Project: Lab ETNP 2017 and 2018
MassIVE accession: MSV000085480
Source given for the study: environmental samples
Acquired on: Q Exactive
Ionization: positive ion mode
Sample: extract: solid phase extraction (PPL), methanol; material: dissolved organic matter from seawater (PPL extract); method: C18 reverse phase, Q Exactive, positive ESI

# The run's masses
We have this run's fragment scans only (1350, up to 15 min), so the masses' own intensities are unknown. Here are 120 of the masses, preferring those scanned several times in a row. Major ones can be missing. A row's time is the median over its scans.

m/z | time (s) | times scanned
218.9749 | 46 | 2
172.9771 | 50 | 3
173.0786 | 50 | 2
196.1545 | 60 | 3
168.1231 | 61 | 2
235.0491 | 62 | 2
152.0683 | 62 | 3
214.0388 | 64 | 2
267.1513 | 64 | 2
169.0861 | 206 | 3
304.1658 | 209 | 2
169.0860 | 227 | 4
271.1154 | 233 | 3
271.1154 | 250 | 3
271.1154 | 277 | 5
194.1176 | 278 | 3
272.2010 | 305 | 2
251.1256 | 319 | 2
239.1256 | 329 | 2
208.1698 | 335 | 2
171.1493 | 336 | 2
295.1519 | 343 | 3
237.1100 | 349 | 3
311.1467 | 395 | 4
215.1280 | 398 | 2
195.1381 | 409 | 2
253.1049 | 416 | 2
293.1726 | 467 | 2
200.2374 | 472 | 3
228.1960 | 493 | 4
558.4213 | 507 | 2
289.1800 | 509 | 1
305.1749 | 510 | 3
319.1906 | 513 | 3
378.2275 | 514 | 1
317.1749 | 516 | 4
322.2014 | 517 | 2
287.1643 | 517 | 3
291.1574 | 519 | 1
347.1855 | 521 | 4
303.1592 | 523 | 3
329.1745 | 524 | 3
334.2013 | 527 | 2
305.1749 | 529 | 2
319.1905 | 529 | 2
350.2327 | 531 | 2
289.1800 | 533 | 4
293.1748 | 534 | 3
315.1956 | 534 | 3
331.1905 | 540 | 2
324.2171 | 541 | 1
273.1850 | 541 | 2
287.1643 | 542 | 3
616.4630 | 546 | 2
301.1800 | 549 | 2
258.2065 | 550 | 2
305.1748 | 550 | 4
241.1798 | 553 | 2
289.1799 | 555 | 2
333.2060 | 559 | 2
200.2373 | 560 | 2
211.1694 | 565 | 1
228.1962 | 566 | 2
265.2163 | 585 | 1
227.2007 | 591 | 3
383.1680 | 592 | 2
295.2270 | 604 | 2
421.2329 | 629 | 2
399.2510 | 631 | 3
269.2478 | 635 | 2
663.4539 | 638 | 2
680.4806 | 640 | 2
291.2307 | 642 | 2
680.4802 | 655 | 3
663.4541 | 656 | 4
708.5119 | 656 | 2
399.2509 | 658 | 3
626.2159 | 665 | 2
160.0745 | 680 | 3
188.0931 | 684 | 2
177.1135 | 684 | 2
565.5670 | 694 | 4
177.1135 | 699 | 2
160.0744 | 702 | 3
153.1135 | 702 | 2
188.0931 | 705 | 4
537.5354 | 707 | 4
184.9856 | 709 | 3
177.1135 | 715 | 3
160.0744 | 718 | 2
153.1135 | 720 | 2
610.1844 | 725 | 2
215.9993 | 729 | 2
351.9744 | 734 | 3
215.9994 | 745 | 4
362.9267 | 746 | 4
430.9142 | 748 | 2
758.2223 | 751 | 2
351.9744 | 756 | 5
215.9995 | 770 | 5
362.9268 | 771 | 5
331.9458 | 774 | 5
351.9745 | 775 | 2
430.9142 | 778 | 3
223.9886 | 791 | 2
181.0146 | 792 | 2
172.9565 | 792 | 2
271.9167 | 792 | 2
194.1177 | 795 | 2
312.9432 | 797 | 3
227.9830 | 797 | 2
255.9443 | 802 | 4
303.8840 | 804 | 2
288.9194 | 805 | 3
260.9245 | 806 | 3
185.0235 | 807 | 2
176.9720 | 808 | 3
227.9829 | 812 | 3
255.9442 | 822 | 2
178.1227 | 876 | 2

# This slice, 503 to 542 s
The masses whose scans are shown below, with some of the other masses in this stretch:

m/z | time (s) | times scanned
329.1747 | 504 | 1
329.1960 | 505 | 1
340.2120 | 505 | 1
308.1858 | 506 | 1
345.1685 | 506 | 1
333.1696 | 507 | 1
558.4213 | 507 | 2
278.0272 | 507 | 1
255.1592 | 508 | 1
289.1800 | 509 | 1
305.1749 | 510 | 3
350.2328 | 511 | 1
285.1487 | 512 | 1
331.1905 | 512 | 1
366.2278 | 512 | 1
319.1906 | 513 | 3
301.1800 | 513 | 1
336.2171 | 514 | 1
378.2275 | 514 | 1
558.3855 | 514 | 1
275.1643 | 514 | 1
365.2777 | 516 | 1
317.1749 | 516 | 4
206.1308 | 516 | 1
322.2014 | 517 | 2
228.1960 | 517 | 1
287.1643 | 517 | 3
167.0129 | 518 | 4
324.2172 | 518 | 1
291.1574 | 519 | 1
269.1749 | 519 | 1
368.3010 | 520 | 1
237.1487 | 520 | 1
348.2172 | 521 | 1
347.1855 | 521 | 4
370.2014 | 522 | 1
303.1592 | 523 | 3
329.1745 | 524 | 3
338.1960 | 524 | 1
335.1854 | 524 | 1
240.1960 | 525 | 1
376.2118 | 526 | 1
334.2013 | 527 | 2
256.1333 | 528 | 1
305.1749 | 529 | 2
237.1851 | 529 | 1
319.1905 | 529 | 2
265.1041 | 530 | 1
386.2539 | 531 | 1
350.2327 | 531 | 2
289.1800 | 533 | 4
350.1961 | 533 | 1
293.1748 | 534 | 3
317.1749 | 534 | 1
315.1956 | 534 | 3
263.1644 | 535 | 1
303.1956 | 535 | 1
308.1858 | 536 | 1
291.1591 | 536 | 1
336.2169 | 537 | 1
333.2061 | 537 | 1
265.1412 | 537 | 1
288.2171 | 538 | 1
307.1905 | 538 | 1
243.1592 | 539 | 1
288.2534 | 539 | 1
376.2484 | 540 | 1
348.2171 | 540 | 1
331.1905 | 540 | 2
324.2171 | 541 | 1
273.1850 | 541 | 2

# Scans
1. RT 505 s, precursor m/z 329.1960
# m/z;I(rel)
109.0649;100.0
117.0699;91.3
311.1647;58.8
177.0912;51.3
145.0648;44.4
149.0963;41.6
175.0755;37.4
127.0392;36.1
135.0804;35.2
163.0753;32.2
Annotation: Likely formula C17H28O6 ([M+H]+, ion C17H29O6+).

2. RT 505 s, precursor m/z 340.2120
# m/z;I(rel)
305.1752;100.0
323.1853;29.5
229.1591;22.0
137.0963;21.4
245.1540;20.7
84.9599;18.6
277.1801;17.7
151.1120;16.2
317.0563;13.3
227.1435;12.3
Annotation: Likely formula C18H26O5 ([M+NH4]+, ion C18H30NO5+).

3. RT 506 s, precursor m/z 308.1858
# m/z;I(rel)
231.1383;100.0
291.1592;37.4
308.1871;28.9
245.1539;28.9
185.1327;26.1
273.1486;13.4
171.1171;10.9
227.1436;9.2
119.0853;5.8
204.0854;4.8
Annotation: Likely formula C17H22O4 ([M+NH4]+, ion C17H26NO4+).

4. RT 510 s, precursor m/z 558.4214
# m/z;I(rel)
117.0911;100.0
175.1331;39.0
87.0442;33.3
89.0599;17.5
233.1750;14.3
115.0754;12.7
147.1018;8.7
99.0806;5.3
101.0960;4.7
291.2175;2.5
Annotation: Likely formula C27H56O10 ([M+NH4]+, ion C27H60NO10+).
Chance of each structure for C27H56O10 [M+NH4]+:
PPG (9), CC(O)COC(C)COC(C)COC(C)COC(C)COC(C)COC(C)COC(C)COC(C)CO (0.17)
other (0.83)

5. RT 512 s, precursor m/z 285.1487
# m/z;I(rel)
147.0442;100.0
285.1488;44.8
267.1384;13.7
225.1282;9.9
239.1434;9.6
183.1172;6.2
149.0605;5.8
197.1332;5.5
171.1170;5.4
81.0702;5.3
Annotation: Composition C18H21O3+; not identified further.

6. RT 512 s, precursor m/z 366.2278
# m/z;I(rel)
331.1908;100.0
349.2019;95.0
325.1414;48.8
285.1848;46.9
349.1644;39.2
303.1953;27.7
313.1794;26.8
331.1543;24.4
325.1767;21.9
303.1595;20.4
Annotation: Likely formula C20H28O5 ([M+NH4]+, ion C20H32NO5+).

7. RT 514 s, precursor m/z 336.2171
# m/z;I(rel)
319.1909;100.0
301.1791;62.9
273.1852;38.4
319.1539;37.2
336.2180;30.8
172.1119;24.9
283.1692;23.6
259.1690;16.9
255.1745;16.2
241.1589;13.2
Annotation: Composition C19H30NO4+; not identified further.

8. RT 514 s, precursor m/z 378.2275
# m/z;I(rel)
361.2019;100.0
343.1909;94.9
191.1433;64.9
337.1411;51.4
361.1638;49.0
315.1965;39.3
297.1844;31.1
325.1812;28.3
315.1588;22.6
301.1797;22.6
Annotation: Likely formula C21H28O5 ([M+NH4]+, ion C21H32NO5+).

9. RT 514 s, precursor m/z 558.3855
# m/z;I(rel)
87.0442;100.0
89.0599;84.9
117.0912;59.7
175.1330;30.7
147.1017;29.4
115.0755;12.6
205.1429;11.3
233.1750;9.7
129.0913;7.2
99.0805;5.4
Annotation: Likely formula C26H52O11 ([M+NH4]+, ion C26H56NO11+). Class: Organooxygen compounds.

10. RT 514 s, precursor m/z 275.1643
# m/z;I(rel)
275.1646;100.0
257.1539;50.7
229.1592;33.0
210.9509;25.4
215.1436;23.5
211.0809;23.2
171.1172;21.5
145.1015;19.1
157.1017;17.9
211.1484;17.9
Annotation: Composition C17H23O3+; not identified further.

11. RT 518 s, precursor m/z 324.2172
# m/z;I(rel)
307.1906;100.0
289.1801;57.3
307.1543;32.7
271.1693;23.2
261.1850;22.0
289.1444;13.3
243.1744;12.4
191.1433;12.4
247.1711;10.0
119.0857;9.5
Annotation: Likely formula C18H26O4 ([M+NH4]+, ion C18H30NO4+).

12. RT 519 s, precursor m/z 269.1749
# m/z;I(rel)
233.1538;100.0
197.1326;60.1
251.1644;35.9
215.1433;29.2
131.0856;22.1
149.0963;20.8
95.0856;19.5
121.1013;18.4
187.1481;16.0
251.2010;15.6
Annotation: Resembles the [M+H-H2O]+ spectrum of FA 18:2;O3 (m/z 311.2217); the precursor differs by -C3H6. That gives C15H25O4+. The scaffold is a hypothesis.

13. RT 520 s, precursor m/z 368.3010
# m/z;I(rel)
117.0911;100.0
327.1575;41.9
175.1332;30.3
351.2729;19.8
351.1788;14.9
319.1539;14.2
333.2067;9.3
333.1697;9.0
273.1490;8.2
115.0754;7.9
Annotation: Likely formula C18H38O6 ([M+NH4]+, ion C18H42NO6+). Class: Organooxygen compounds.
Chance of each structure for C18H38O6 [M+NH4]+:
CC(O)COC(C)COC(C)COC(C)COC(C)COC(C)C (in silico) (0.07)
CCCOC(C)COC(C)COC(C)COC(C)COC(C)CO (0.04)
CCCOCC(C)OCC(C)OCC(C)OCC(C)OCC(C)O (0.04)
other (0.85)

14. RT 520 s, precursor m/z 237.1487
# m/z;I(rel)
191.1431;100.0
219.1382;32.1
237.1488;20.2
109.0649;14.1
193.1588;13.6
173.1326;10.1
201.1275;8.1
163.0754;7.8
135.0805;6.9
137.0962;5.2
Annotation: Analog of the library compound (CC(C(=O)O)=C1CCC2(C)CCC(O)C(C)C2C1=O); mass difference -30.0106, -CH2O. Formula C14H20O3, [M+H]+. The link is tentative.

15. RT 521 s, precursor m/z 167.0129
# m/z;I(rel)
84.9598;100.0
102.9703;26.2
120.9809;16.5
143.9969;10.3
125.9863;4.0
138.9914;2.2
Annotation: Likely inorganic or metal-containing ion.

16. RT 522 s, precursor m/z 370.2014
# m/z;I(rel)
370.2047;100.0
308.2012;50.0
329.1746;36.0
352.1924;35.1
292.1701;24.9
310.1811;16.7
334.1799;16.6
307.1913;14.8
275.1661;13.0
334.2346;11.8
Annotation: Mass differences fit 2 H2O to 334.1799, C2H4O2 to 310.1811.

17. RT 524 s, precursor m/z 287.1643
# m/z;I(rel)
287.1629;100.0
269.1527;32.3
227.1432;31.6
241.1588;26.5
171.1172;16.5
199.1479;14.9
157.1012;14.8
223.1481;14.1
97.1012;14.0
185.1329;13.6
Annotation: Composition C18H23O3+; not identified further.

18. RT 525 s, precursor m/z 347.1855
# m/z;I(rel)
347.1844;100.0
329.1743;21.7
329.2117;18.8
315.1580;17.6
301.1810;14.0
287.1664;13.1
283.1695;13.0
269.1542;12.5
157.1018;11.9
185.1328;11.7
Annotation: Likely formula C20H26O5 ([M+H]+, ion C20H27O5+).

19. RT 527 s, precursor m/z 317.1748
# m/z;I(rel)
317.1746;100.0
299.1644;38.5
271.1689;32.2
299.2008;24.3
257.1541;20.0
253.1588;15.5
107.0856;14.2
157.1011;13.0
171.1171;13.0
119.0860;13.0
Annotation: Likely formula C19H24O4 ([M+H]+, ion C19H25O4+).

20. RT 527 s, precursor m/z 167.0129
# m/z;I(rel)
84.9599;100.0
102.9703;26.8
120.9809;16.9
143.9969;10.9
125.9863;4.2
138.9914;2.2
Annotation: Likely inorganic or metal-containing ion.

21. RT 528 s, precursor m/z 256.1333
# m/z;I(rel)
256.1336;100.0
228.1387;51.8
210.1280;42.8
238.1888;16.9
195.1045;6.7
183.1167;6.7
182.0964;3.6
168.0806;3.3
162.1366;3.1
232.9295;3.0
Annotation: Likely formula C16H17NO2 ([M+H]+, ion C16H18NO2+).

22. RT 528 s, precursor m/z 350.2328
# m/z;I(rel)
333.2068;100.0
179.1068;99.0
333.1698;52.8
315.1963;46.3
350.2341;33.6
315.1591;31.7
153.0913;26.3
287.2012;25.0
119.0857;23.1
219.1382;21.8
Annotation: Likely formula C20H28O4 ([M+NH4]+, ion C20H32NO4+).

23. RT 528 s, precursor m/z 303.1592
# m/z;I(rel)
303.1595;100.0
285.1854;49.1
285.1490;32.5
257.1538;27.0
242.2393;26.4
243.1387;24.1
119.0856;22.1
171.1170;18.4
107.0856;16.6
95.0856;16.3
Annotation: Composition C18H23O4+; not identified further.

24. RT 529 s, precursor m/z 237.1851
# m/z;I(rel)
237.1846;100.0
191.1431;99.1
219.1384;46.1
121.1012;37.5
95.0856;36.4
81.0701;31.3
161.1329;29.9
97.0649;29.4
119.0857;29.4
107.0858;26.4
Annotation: Likely formula C15H24O2 ([M+H]+, ion C15H25O2+).

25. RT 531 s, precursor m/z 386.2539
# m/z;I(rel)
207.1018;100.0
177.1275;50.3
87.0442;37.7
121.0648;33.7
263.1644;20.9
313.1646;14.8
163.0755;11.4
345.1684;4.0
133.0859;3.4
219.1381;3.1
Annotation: [M+NH4]+ of C20H32O6, probably Cc1cc(CCC(=O)OCCOCCOCCO)cc(C(C)(C)C)c1O. Class: Benzene and substituted derivatives.
Chance of each structure for C20H32O6 [M+NH4]+:
Cc1cc(CCC(=O)OCCOCCOCCO)cc(C(C)(C)C)c1O (0.80)
other (0.20)

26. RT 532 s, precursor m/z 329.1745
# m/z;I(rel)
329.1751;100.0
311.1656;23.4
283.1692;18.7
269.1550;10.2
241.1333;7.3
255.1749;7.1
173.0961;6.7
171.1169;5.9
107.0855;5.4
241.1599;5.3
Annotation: Elutes with scan 18, and together they fit one molecule, C20H26O5, as [M+H]+ there and [M+H-H2O]+ here. So this ion is probably C20H25O4+.

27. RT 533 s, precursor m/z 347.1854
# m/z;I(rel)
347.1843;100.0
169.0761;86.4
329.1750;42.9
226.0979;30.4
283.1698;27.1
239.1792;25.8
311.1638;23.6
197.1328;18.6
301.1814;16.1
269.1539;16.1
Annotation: Composition C20H27O5+; not identified further.

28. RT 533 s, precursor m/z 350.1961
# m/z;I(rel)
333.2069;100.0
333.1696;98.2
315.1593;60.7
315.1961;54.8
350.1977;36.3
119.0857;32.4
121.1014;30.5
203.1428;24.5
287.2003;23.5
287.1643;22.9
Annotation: Likely formula C19H24O5 ([M+NH4]+, ion C19H28NO5+).

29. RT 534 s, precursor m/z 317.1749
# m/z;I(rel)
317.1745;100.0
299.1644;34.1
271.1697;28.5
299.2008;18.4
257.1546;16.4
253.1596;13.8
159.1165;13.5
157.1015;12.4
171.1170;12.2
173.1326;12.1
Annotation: Likely formula C19H24O4 ([M+H]+, ion C19H25O4+).

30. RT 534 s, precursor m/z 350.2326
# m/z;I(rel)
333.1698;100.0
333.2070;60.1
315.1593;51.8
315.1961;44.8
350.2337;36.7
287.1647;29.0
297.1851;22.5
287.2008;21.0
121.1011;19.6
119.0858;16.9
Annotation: Likely formula C20H28O4 ([M+NH4]+, ion C20H32NO4+).

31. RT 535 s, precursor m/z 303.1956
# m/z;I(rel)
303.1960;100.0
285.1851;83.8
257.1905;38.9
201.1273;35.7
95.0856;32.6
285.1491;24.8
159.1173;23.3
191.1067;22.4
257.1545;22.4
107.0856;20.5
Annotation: Level 3: related to the [M+H]+ ion of parthenolide, C=C1C(=O)OC2C1CCC(C)=CCCC1(C)OC21, with +C4H6 (+54.0470 Da). So [M+H]+ of C19H26O3. The scaffold is a hypothesis.

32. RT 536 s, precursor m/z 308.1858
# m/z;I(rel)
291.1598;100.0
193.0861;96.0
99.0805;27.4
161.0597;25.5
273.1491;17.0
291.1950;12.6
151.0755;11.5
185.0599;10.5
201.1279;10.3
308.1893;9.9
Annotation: Composition C17H26NO4+; not identified further.

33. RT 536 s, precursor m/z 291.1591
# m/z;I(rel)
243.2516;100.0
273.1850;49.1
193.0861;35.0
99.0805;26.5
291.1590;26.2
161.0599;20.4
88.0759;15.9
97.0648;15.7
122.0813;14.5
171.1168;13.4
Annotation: Best ion formula, uncertain: C17H23O4+.

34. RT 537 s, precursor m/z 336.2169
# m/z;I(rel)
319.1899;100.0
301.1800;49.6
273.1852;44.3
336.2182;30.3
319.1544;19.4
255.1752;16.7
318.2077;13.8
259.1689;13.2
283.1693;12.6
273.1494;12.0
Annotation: Composition C19H30NO4+; not identified further.

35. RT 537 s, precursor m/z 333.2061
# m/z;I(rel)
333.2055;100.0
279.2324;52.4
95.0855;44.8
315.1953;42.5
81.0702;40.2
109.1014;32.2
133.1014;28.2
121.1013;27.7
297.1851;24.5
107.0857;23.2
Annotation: Composition C20H29O4+; not identified further.

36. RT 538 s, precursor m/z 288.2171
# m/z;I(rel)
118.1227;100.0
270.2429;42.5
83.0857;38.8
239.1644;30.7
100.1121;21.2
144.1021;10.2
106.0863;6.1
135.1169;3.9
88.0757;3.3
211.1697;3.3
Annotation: Composition C15H30NO4+; not identified further.

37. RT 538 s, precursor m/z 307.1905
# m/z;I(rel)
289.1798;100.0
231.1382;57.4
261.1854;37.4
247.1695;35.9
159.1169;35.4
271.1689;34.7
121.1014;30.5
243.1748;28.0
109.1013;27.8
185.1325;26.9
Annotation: Level 3: related to the [M+H]+ ion of parthenolide, C=C1C(=O)OC2C1CCC(C)=CCCC1(C)OC21, with +C3H6O (+58.0419 Da). That gives C18H26O4 ([M+H]+). The link is tentative.

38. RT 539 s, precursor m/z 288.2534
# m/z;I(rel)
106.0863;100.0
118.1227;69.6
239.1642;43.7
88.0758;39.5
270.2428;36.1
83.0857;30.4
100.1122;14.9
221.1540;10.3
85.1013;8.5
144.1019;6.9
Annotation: Composition C16H34NO3+; not identified further.
Chance of each structure for C16H33NO3 [M+H]+:
Lauryl diethanolamide, CCCCCCCCCCCC(=O)N(CCO)CCO (0.44)
other (0.56)

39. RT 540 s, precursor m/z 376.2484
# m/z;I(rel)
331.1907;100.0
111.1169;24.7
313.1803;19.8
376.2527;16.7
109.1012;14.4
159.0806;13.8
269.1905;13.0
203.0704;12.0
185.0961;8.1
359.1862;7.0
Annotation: Composition C22H34NO4+; not identified further.

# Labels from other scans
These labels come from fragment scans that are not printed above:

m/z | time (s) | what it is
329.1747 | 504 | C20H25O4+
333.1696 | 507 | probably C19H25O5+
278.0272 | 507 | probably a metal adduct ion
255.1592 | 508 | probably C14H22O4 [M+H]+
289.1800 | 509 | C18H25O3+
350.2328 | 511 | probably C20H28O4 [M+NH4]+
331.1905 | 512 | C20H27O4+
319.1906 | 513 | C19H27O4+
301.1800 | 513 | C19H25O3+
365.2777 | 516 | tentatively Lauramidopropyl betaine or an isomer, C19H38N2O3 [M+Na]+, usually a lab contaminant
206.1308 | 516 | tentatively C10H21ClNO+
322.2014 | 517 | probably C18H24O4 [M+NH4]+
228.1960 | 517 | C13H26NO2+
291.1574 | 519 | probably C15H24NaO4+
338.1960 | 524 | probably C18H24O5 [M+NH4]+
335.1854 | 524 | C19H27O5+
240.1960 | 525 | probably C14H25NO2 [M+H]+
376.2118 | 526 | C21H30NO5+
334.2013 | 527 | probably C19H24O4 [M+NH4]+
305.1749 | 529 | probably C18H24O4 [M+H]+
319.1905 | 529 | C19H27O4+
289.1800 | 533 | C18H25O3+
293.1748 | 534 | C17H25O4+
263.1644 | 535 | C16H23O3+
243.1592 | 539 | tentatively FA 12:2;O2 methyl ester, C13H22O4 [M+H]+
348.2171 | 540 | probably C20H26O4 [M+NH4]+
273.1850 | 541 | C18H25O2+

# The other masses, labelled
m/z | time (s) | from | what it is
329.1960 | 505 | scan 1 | probably C17H28O6 [M+H]+
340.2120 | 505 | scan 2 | probably C18H26O5 [M+NH4]+
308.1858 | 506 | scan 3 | probably C17H22O4 [M+NH4]+
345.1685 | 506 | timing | probably [M+Na]+ of the molecule that gives 340.2120 (C18H26O5)
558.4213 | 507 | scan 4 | probably C27H56O10 [M+NH4]+
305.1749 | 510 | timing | probably [M+H-H2O]+ of the molecule that gives 340.2120 (C18H26O5)
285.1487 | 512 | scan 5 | C18H21O3+
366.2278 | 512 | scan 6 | probably C20H28O5 [M+NH4]+
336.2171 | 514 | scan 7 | C19H30NO4+
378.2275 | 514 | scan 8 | probably C21H28O5 [M+NH4]+
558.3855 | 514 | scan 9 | probably C26H52O11 [M+NH4]+
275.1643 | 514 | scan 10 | C17H23O3+
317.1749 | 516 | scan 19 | probably C19H24O4 [M+H]+
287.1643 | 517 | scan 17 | C18H23O3+
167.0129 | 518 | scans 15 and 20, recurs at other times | probably an inorganic or metal-containing ion (perhaps background, or a peak's tail)
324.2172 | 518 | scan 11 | probably C18H26O4 [M+NH4]+
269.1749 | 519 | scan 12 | C15H25O4+
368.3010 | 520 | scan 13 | probably C18H38O6 [M+NH4]+
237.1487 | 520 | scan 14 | probably C14H20O3 [M+H]+
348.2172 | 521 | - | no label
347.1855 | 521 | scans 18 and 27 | probably C20H26O5 [M+H]+
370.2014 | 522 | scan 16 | no label
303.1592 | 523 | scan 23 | C18H23O4+
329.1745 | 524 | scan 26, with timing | probably [M+H-H2O]+ of the molecule that gives 347.1855 (C20H26O5)
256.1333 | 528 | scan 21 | probably C16H17NO2 [M+H]+
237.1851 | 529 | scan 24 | probably C15H24O2 [M+H]+
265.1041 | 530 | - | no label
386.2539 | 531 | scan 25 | likely Cc1cc(CCC(=O)OCCOCCOCCO)cc(C(C)(C)C)c1O, C20H32O6 [M+NH4]+, usually a lab contaminant
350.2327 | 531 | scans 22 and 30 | probably C20H28O4 [M+NH4]+
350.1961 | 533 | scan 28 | probably C19H24O5 [M+NH4]+
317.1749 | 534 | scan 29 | probably C19H24O4 [M+H]+
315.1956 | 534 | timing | probably [M+H-H2O]+ of the molecule that gives 350.2327 (C20H28O4)
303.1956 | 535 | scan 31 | probably C19H26O3 [M+H]+
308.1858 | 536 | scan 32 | C17H26NO4+
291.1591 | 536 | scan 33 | tentatively C17H23O4+
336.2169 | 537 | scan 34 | C19H30NO4+
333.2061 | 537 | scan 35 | C20H29O4+
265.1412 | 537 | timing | probably [M+Na]+ of the molecule that gives 243.1592 (tentatively FA 12:2;O2 methyl ester)
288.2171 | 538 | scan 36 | C15H30NO4+
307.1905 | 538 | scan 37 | probably C18H26O4 [M+H]+
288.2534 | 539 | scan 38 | C16H34NO3+
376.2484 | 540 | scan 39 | C22H34NO4+
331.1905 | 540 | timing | probably [M+H]+ of the molecule that gives 348.2171 (C20H26O4)
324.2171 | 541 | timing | probably [M+NH4]+ of the molecule that gives 307.1905 (C18H26O4)

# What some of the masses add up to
- At 505 s, 3 masses probably come from one molecule, C18H26O5: 340.2120 [M+NH4]+, 345.1685 [M+Na]+ and 305.1749 [M+H-H2O]+.
- At 521 s, 2 masses probably come from one molecule, C20H26O5: 347.1855 [M+H]+ and 329.1745 [M+H-H2O]+.
- At 531 s, 2 masses probably come from one molecule, C20H28O4: 350.2327 [M+NH4]+ and 315.1956 [M+H-H2O]+.
- At 538 s, 2 masses probably come from one molecule, C18H26O4: 307.1905 [M+H]+ and 324.2171 [M+NH4]+.
- At 539 s, 2 masses probably come from one molecule, tentatively FA 12:2;O2 methyl ester (C13H22O4): 243.1592 [M+H]+ and 265.1412 [M+Na]+.
- At 540 s, 2 masses probably come from one molecule, C20H26O4: 348.2171 [M+NH4]+ and 331.1905 [M+H]+.